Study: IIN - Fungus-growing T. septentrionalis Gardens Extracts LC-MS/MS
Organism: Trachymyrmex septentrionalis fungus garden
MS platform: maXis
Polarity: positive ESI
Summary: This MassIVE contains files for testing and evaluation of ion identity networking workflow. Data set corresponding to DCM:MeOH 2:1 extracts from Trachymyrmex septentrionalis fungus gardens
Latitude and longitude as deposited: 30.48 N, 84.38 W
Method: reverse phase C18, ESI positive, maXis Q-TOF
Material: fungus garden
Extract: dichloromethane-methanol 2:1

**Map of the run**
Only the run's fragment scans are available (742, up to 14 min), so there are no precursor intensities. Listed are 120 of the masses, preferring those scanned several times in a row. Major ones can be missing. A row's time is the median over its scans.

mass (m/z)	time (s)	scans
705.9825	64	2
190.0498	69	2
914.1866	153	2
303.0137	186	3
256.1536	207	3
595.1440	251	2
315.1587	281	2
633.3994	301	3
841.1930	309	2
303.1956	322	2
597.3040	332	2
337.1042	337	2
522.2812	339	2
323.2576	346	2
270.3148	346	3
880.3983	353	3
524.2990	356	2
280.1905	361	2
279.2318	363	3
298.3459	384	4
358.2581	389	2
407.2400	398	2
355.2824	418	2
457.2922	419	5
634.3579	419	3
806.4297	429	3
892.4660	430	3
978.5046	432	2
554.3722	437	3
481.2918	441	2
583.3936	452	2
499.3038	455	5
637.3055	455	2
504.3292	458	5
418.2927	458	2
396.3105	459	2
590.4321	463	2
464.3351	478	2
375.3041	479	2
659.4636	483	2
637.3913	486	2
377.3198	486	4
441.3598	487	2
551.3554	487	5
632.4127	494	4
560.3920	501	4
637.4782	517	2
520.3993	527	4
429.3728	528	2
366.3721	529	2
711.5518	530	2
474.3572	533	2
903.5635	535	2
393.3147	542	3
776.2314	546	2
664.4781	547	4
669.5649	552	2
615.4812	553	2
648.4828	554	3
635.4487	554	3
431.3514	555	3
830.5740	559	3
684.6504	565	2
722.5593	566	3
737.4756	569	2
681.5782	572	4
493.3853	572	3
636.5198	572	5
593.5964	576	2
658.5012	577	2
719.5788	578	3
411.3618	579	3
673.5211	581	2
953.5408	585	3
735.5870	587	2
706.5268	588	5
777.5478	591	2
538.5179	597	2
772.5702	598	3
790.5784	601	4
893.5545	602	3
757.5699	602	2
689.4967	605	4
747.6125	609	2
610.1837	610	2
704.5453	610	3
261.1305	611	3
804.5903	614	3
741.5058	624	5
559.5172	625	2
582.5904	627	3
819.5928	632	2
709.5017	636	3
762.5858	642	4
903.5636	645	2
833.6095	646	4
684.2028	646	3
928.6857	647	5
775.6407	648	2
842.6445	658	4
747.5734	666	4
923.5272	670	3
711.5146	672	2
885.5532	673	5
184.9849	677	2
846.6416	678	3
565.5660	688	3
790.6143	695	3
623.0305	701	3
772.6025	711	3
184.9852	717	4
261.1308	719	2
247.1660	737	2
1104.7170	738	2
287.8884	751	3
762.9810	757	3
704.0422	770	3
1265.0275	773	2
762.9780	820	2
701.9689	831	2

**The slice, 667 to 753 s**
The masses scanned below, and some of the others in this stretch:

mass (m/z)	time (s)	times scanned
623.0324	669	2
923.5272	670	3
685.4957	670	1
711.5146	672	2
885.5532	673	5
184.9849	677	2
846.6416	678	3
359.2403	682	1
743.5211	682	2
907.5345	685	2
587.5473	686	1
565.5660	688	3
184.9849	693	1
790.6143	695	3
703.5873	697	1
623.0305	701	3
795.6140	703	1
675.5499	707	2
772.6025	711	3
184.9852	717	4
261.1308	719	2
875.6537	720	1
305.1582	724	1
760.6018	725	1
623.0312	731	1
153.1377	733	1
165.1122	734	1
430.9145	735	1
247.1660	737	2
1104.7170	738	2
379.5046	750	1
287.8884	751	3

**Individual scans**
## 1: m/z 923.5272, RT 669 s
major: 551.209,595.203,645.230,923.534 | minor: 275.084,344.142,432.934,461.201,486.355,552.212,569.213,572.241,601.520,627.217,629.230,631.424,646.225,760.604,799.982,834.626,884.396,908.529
Tentative composition C55H72N4NaO7+. (p = 0.58)

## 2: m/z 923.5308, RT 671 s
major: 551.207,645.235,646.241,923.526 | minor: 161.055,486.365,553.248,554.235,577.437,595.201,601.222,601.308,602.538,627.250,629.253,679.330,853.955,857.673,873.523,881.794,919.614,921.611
Tentative composition C55H72N4NaO7+. This ion alone may not settle the call.

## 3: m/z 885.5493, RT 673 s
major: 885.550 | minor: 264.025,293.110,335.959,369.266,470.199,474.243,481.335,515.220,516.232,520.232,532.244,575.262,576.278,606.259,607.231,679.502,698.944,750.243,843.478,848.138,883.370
Ion C55H73N4O6+, likely [M+H]+ of C55H72N4O6; structure open. (p = 0.79) Likely class: Tetrapyrroles and derivatives. A better scan would help confirm this.

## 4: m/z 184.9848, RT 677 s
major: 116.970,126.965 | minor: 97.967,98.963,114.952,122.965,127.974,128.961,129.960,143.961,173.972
Likely inorganic or metal-containing ion. (p = 0.80)

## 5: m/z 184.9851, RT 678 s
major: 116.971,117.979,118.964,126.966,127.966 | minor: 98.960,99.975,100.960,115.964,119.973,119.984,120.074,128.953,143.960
Likely inorganic or metal-containing ion. (p = 0.80)

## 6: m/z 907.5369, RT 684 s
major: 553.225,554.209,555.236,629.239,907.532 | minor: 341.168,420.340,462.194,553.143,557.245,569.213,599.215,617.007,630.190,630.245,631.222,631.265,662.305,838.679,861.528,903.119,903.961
Tentative composition C55H72N4NaO6+. A better scan would help confirm this. (p = 0.70).
Structure candidates for C55H72N4O6 [M+Na]+, most likely first:
- 15% Pheophytin-b, C=Cc1c(C)c2cc3nc(c4c5[nH]c(cc6nc(cc1[nH]2)C(C=O)=C6CC)c(C)c5C(=O)C4C(=O)OC)C(CCC(=O)OCC=C(C)CCCC(C)CCCC(C)CCCC(C)C)C3C
- 3% C=CC1=C(C)C2=NC1=CC1=NC(=CC3=NC4=C(C5=NC(=C2)C(C)C5CC(O)C(=O)OCC=C(C)CCCC(C)CCCC(C)CCCC(C)C)C(C(=O)OC)C(=O)C4=C3C)C(CC)=C1C
- 82% not listed

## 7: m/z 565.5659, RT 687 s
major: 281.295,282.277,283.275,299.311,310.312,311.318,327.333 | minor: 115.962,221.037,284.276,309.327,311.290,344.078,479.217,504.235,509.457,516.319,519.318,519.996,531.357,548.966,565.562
Tentative composition C36H73N2O2+. (p = 0.83).
Structure candidates for C36H72N2O2 [M+H]+, most likely first:
- 29% N-[2-(hexadecanoylamino)ethyl]octadecanamide, CCCCCCCCCCCCCCCCCC(=O)NCCNC(=O)CCCCCCCCCCCCCCC
- 10% N-[4-(hexadecanoylamino)butyl]hexadecanamide, CCCCCCCCCCCCCCCC(=O)NCCCCNC(=O)CCCCCCCCCCCCCCC
- 61% not listed

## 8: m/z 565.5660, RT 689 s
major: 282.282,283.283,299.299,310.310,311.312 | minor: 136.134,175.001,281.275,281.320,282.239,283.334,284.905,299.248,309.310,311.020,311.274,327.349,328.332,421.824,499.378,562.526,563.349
Tentative composition C36H73N2O2+.

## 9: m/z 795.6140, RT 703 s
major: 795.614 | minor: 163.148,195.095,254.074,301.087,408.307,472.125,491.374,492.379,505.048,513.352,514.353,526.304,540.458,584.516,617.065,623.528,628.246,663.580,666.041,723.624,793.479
Small ions: 163.148 C12H19+.

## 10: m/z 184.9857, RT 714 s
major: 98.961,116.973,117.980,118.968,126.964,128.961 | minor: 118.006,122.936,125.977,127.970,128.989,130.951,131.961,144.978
Likely inorganic or metal-containing ion. (p = 0.80)

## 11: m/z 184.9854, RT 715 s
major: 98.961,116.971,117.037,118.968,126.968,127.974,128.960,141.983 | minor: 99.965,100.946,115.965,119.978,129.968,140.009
Likely inorganic or metal-containing ion. (p = 0.80)

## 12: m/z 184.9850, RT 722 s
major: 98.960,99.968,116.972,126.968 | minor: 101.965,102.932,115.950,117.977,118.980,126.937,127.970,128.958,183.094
Likely inorganic or metal-containing ion. (p = 0.80)

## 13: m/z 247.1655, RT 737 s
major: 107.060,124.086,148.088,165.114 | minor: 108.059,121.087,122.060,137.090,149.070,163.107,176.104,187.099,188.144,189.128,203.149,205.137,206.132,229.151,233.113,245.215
Ion formula C12H19N6+; adduct and structure open. (p = 0.95)

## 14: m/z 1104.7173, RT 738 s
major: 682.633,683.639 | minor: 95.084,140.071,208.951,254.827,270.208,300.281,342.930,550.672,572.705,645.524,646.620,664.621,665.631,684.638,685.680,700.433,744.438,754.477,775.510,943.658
Tentative composition C54H107NO19P+. (p = 0.65).
Structure candidates for C54H106NO19P [M+H]+, most likely first:
- 38% MIPC-D (C24), CCCCCCCCCCCCCCCCCCCCCC(O)C(O)C(=O)NC(COP(=O)(O)OC1C(O)C(O)C(O)C(O)C1OC1OC(CO)C(O)C(O)C1O)C(O)C(O)CCCCCCCCCCCCCC
- 62% not listed

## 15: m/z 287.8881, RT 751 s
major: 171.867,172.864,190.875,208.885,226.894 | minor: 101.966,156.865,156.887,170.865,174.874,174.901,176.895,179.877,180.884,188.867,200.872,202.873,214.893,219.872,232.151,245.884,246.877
Tentative composition C4H5Cl2KNO5S+. A better scan would help confirm this. (p = 0.81)

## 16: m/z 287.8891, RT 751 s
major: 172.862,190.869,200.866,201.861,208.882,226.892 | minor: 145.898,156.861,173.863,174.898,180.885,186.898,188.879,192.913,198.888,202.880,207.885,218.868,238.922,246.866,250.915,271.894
Tentative composition C4H5Cl2KNO5S+. (p = 0.66)

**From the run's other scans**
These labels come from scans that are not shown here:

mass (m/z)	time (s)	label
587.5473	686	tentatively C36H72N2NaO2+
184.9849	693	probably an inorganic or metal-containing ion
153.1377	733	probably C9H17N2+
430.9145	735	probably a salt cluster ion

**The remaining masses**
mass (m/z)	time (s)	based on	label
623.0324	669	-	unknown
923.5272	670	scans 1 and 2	tentatively C55H72N4NaO7+
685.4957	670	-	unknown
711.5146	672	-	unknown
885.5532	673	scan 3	probably C55H72N4O6 [M+H]+
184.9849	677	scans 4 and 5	probably an inorganic or metal-containing ion
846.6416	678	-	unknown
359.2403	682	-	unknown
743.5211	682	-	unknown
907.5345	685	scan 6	tentatively C55H72N4NaO6+
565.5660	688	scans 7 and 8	tentatively C36H73N2O2+
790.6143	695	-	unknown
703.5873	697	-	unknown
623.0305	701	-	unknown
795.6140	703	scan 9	unknown
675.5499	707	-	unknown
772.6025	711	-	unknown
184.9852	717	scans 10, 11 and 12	probably an inorganic or metal-containing ion
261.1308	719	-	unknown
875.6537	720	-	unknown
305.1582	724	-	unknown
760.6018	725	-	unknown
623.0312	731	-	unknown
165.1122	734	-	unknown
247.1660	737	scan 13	C12H19N6+
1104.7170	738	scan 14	tentatively C54H107NO19P+
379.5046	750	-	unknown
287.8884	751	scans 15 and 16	tentatively C4H5Cl2KNO5S+